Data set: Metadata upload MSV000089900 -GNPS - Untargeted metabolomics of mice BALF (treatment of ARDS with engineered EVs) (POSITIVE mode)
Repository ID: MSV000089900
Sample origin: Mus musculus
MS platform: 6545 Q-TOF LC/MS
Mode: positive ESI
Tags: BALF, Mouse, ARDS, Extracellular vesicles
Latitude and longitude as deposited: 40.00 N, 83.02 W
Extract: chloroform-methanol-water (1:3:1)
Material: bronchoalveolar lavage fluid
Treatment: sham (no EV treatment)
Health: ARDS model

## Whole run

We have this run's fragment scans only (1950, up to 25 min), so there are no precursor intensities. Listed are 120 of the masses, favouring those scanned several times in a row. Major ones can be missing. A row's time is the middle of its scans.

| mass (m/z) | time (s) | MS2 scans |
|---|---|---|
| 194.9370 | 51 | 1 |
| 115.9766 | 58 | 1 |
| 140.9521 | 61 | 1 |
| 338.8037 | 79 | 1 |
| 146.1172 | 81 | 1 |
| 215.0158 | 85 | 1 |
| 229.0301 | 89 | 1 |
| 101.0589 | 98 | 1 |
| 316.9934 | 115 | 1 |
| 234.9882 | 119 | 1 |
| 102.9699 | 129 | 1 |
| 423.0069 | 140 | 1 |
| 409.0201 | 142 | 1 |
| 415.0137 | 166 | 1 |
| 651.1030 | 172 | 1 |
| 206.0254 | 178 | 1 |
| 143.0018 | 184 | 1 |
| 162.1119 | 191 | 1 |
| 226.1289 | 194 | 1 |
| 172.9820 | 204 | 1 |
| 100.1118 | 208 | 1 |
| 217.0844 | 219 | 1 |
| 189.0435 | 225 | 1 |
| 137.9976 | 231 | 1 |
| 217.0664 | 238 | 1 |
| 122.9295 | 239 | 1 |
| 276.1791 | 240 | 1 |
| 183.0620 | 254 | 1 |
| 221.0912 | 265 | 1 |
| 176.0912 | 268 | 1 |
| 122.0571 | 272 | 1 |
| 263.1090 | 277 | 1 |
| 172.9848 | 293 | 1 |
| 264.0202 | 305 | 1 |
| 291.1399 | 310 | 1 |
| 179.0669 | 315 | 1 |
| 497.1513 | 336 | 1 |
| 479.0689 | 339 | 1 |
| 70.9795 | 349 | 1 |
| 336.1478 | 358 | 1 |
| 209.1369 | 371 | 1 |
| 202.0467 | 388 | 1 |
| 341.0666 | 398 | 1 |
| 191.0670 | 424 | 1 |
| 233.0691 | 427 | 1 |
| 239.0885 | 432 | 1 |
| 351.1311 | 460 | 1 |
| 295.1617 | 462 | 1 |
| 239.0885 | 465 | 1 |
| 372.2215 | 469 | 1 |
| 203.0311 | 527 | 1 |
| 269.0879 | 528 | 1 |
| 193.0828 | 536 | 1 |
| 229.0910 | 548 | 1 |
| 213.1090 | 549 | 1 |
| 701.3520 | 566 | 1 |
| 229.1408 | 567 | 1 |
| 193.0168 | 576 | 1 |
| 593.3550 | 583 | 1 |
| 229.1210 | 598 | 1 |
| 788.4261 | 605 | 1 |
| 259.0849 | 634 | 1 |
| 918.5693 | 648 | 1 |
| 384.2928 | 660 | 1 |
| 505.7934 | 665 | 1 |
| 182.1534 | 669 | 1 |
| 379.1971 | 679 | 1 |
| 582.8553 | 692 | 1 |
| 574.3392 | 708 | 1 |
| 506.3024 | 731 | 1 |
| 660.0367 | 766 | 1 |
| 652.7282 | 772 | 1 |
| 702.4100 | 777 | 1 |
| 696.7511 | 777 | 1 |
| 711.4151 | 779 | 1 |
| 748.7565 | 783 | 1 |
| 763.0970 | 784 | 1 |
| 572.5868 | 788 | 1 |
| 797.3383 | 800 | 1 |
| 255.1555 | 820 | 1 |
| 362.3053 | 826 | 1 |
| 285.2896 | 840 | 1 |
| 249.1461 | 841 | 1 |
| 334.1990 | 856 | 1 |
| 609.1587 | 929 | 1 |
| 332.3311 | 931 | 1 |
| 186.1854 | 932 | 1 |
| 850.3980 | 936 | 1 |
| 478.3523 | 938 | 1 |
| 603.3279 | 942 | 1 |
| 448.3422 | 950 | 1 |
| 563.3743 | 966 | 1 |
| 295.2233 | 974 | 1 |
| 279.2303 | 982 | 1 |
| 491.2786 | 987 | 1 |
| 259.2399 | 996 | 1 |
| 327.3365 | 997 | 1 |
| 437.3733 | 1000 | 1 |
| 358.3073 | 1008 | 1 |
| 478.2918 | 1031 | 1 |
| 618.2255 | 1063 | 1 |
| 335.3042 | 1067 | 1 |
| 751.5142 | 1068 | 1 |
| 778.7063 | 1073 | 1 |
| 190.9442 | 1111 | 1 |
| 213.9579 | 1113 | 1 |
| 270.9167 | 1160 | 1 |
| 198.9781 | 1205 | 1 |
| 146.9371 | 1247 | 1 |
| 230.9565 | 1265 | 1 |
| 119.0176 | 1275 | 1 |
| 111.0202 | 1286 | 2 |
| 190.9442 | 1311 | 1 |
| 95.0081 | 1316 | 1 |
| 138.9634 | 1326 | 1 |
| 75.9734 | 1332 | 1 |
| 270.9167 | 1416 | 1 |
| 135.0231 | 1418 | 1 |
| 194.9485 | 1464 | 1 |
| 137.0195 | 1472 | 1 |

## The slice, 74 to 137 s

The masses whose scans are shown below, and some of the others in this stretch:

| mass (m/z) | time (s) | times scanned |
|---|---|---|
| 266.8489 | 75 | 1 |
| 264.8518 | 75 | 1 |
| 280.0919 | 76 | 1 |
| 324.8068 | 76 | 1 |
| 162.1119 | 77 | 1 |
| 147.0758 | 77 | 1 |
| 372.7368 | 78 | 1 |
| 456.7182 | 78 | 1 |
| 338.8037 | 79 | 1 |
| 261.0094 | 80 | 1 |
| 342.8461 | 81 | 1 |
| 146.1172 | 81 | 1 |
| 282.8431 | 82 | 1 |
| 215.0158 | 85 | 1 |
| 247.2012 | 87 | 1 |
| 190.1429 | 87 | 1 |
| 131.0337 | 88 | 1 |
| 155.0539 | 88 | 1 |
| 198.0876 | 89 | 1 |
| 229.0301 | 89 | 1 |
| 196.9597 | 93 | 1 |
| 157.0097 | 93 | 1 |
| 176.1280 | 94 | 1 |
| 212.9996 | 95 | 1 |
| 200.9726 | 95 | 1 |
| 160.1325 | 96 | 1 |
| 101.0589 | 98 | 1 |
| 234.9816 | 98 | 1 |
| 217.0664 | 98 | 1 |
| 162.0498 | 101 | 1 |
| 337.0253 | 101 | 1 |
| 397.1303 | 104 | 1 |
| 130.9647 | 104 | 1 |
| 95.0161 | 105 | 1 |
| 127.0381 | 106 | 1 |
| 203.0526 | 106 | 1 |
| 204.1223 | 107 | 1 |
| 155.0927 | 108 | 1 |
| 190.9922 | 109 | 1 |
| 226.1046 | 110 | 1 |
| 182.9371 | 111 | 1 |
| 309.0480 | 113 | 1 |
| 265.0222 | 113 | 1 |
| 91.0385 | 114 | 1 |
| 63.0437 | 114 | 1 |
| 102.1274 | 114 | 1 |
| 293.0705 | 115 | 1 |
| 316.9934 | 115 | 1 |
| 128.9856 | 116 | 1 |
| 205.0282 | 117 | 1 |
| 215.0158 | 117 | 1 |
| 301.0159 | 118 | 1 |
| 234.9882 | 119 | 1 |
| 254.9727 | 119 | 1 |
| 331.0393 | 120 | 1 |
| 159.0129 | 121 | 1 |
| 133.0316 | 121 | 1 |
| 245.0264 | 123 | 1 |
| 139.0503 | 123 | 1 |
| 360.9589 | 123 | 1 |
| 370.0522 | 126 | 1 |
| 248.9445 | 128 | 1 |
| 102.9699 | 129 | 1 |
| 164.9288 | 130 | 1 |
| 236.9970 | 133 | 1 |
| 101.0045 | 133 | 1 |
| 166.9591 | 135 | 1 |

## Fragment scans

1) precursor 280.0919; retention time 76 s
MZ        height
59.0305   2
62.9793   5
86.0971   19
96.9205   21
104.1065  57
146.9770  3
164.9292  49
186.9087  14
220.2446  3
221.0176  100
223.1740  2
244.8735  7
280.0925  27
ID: Likely Glycero-3-phosphocholine, C[N+](C)(C)CCOP(=O)([O-])OCC(O)CO (C8H20NO6P, [M+Na]+). This ion alone may not settle the call. Confidence 0.83.
Peaks:
- 280.0925: C8H20NNaO6P+ precursor
- 221.0176: C5H11NaO6P+ from *CCOP(=O)([O-])OCC(O)CO
- 104.1065: C5H14NO+ choline
- 86.0971: C5H12N+

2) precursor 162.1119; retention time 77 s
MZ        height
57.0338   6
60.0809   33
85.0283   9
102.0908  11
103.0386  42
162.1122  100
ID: The ion is C7H16NO3+. Confidence 1.00.
Peaks:
- 162.1122: C7H16NO3+ precursor
- 103.0386: C4H7O3+
- 102.0908: C5H12NO+
- 85.0283: C4H5O2+
- 60.0809: C3H10N+
- 57.0338: C3H5O+

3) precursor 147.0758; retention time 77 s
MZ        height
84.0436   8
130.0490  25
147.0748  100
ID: Likely Glutamine, NC(=O)CCC(N)C(=O)O (C5H10N2O3, [M+H]+). Confidence 0.89. Likely class: Carboxylic acids and derivatives.
Peaks:
- 147.0748: C5H11N2O3+ precursor
- 130.0490: C5H8NO3+
- 84.0436: C4H6NO+
Chance of each structure for C5H10N2O3 [M+H]+:
- Glutamine, NC(=O)CCC(N)C(=O)O: 89%
- not listed: 11%

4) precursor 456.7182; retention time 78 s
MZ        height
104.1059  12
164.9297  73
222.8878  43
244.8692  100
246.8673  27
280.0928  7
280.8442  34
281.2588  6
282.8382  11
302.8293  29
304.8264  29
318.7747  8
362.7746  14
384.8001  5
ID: Reads as inorganic or metal-containing ion. Confidence 0.80.

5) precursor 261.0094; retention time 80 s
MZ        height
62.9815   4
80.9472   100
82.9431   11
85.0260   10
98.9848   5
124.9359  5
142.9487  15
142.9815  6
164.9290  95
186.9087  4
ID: Reads as inorganic or metal-containing ion. Confidence 0.80.

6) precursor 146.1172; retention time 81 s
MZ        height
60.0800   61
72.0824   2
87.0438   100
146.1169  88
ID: The ion is C7H16NO2+. Confidence 1.00.
Peaks:
- 146.1169: C7H16NO2+ precursor
- 87.0438: C4H7O2+
- 60.0800: C3H10N+

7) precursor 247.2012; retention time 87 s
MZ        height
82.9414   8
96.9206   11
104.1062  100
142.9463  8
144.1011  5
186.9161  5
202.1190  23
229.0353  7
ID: Ranked ion formulas (unconfirmed): C12H27N2O3+ 0.18. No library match.

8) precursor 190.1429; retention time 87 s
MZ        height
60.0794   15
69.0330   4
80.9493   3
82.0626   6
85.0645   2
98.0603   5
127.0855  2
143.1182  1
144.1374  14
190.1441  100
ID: Likely formula C9H19NO3 ([M+H]+, ion C9H20NO3+).

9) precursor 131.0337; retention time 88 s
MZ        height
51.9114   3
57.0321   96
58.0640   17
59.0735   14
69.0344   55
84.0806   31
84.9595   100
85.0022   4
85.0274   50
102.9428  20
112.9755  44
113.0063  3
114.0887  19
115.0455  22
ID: Precursor loses CH2O2 to 85.0274. Formula: undetermined. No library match.

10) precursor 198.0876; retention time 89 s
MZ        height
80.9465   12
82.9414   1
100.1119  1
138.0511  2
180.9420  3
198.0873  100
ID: The ion is C6H17NO4P+. This scan alone may not settle the call.

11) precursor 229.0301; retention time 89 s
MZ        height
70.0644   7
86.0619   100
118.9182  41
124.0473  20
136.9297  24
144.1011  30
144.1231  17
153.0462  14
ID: Formula: undetermined. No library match.

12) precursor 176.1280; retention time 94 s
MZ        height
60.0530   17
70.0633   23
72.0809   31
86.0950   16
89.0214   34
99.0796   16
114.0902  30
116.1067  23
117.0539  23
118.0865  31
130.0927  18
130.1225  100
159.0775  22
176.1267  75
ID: [M+H]+ of C8H17NO3; best candidate, uncertain: 2-(1-hydroxypropan-2-ylamino)-3-methylbutanoic acid, CC(CO)NC(C(=O)O)C(C)C. Confidence 0.55. Likely class: Carboxylic acids and derivatives.
Peaks:
- 176.1267: C8H18NO3+ precursor
- 130.1225: C7H16NO+
- 118.0865: C5H12NO2+
- 117.0539: C5H9O3+
- 116.1067: C6H14NO+
- 114.0902: C6H12NO+
- 99.0796: C6H11O+
- 86.0950: C5H12N+
- 72.0809: C4H10N+
Chance of each structure for C8H17NO3 [M+H]+:
- 2-(1-hydroxypropan-2-ylamino)-3-methylbutanoic acid, CC(CO)NC(C(=O)O)C(C)C: 55%
- 2-(1-hydroxypropan-2-ylamino)pentanoic acid, CCCC(NC(C)CO)C(=O)O: 34%
- not listed: 11%

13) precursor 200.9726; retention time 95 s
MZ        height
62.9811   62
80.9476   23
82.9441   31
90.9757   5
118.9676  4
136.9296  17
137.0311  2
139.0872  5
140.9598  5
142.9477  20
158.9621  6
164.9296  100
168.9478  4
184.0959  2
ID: Reads as inorganic or metal-containing ion. Confidence 0.80.

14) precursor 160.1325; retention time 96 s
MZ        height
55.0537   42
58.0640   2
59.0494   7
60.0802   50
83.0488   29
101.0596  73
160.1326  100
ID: The ion is C8H18NO2+. Confidence 1.00.
Peaks:
- 160.1326: C8H18NO2+ precursor
- 101.0596: C5H9O2+
- 83.0488: C5H7O+
- 60.0802: C3H10N+
- 59.0494: C3H7O+
- 55.0537: C4H7+

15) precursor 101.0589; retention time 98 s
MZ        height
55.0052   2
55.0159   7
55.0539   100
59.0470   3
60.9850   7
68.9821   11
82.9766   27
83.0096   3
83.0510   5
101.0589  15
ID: The ion is C5H9O2+. Possibly formed in the source. Confidence 0.95.
Peaks:
- 101.0589: C5H9O2+ precursor
- 55.0539: C4H7+

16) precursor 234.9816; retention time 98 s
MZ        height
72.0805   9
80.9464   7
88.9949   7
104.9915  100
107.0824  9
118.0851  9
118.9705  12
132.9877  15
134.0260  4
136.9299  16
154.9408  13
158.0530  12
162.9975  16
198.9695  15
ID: Formula: undetermined. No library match.

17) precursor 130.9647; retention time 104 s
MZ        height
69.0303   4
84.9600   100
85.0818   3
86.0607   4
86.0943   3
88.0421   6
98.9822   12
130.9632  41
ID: Reads as inorganic or metal-containing ion. This scan alone may not settle the call. Confidence 0.72.

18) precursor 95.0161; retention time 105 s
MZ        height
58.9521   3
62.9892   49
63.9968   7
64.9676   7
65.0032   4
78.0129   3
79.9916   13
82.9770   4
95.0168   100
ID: The ion is C2H7O2S+. Confidence 0.98.
Peaks:
- 95.0168: C2H7O2S+ precursor
- 62.9892: CH3OS+

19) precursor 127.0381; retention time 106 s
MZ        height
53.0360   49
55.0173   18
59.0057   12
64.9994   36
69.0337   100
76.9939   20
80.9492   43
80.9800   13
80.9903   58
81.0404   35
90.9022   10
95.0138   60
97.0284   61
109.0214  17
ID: Best ion formula, uncertain: C6H7O3+. Much of the strong signal is not assigned to this ion.

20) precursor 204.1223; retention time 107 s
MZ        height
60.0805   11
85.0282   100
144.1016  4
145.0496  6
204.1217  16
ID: The ion is C9H18NO4+. Confidence 1.00. Likely class: Carboxylic acids and derivatives.
Peaks:
- 204.1217: C9H18NO4+ precursor
- 145.0496: C6H9O4+
- 85.0282: C4H5O2+
- 60.0805: C3H10N+

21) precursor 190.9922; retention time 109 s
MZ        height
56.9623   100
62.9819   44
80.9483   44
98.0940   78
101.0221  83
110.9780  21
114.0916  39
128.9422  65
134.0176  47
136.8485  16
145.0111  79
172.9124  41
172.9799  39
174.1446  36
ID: Formula: undetermined. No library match.

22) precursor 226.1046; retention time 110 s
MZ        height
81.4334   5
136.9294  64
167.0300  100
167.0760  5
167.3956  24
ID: Likely Acetylcarnitine, CC(=O)OC(CC(=O)O)C[N+](C)(C)C (C9H17NO4, [M+Na]+). This ion alone may not settle the call. Confidence 0.75.
Peaks:
- 167.0300: C6H8NaO4+

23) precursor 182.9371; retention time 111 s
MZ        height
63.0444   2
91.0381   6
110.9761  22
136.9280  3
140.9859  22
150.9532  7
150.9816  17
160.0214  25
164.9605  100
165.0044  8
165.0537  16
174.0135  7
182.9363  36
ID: Best ion formula, uncertain: C5H2ClNaO2P+. This scan alone may not settle the call. Much of the strong signal is not assigned to this ion.

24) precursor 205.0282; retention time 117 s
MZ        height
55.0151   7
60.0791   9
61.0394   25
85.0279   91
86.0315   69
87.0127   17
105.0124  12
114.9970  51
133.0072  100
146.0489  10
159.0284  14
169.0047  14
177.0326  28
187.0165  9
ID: Precursor loses CO to 177.0326. Formula: undetermined. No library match.

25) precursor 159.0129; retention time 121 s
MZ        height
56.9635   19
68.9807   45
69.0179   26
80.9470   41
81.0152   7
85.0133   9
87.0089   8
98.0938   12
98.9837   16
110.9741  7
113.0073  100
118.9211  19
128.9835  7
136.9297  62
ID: Precursor loses CH2O2 to 113.0073. Formula: undetermined. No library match.

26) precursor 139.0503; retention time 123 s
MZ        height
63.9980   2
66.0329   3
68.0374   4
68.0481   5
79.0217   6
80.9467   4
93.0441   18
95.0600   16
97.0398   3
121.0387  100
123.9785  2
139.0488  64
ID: Neutral formula C6H6N2O2 ([M+H]+); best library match Urocanic acid, SMILES O=C(O)C=Cc1cnc[nH]1. Class: Organoheterocyclic compounds / Azoles.
Peaks:
- 139.0488: C6H7N2O2+ precursor
- 121.0387: C6H5N2O+
- 97.0398: C4H5N2O+
- 95.0600: C5H7N2+
- 93.0441: C5H5N2+
- 66.0329: C4H4N+

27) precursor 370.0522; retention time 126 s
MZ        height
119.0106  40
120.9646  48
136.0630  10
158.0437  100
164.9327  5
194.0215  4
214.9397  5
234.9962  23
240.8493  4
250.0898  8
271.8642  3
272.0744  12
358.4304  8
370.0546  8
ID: [M+Na]+, C10H14N5O7P, Nc1ncnc2c1ncn2C1OC(COP(=O)(O)O)C(O)C1O, adenosine 5'-monophosphate [level 2].
Peaks:
- 370.0546: C10H14N5NaO7P+ precursor
- 250.0898: C8H13N5NaO3+

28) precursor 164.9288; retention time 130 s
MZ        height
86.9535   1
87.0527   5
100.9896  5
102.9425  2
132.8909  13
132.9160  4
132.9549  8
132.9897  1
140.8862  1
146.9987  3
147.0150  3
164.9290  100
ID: Reads as inorganic or metal-containing ion. This scan alone may not settle the call. Confidence 0.71.

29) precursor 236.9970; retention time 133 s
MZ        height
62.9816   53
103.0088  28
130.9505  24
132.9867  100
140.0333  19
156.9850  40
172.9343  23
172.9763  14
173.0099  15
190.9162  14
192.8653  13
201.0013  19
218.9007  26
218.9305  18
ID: Reads as inorganic or metal-containing ion. This scan alone may not settle the call. Confidence 0.78.

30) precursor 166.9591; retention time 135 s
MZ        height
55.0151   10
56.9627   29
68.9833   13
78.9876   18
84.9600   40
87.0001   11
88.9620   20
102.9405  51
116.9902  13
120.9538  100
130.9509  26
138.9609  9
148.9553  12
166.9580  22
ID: Reads as inorganic or metal-containing ion. Confidence 0.80.

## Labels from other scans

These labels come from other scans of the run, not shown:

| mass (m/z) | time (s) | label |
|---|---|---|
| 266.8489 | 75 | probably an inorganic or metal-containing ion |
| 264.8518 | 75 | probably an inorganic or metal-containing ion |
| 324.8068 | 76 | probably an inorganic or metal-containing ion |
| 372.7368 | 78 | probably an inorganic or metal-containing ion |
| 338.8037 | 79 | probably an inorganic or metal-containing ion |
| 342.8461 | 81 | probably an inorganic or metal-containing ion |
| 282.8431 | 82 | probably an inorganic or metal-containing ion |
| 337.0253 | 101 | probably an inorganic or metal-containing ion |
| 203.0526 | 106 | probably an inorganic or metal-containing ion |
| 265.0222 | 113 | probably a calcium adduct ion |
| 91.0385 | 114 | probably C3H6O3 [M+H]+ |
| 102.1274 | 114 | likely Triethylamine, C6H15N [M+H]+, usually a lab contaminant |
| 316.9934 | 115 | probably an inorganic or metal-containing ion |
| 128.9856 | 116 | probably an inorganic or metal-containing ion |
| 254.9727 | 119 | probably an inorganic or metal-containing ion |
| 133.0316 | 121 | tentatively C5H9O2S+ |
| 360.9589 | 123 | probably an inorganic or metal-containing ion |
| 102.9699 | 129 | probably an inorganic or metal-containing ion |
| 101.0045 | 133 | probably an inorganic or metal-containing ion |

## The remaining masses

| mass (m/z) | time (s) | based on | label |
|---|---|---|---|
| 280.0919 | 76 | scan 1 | likely Glycero-3-phosphocholine, C8H20NO6P [M+Na]+ |
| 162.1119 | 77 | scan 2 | C7H16NO3+ |
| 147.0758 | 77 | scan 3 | likely Glutamine, C5H10N2O3 [M+H]+ |
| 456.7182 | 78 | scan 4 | probably an inorganic or metal-containing ion |
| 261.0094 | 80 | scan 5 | probably an inorganic or metal-containing ion |
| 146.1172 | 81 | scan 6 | C7H16NO2+ |
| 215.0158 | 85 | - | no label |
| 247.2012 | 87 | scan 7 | no label |
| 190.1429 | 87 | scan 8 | probably C9H19NO3 [M+H]+ |
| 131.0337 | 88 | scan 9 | no label |
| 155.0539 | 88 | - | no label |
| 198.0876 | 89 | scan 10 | probably C6H17NO4P+ |
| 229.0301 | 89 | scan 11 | no label |
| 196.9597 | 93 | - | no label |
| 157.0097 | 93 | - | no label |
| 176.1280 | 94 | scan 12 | tentatively 2-(1-hydroxypropan-2-ylamino)-3-methylbutanoic acid, C8H17NO3 [M+H]+ |
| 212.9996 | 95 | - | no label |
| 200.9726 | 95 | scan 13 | probably an inorganic or metal-containing ion |
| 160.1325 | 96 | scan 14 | C8H18NO2+ |
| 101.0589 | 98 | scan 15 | probably C5H9O2+ |
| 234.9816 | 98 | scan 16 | no label |
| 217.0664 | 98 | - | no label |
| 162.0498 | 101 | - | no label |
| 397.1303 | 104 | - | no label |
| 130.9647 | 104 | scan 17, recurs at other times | probably an inorganic or metal-containing ion (perhaps background, or a peak's tail) |
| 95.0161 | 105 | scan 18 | C2H7O2S+ |
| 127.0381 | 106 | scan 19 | tentatively C6H7O3+ (the spectrum may be mixed) |
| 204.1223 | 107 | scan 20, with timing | probably [M+H]+ of the molecule that gives 226.1046 (likely Acetylcarnitine) |
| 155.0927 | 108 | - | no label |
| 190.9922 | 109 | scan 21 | no label |
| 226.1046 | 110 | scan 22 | likely Acetylcarnitine, C9H17NO4 [M+Na]+ |
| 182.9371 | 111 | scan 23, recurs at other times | tentatively C5H2ClNaO2P+ (the spectrum may be mixed) (perhaps background, or a peak's tail) |
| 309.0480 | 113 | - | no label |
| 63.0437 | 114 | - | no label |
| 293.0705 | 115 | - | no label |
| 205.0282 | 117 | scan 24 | no label |
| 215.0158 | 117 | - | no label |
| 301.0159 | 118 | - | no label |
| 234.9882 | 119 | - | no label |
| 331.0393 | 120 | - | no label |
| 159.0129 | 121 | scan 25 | no label |
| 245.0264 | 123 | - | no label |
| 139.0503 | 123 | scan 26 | putatively Urocanic acid, C6H6N2O2 [M+H]+ |
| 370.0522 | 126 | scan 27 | putatively adenosine 5'-monophosphate, C10H14N5O7P [M+Na]+ |
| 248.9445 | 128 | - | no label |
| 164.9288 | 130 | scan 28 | probably an inorganic or metal-containing ion |
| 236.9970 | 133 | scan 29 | probably an inorganic or metal-containing ion |
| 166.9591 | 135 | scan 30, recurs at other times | probably an inorganic or metal-containing ion (perhaps background, or a peak's tail) |

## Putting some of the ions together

- At 110 s, 2 masses probably come from one molecule, likely Acetylcarnitine (C9H17NO4): 226.1046 [M+Na]+ and 204.1223 [M+H]+.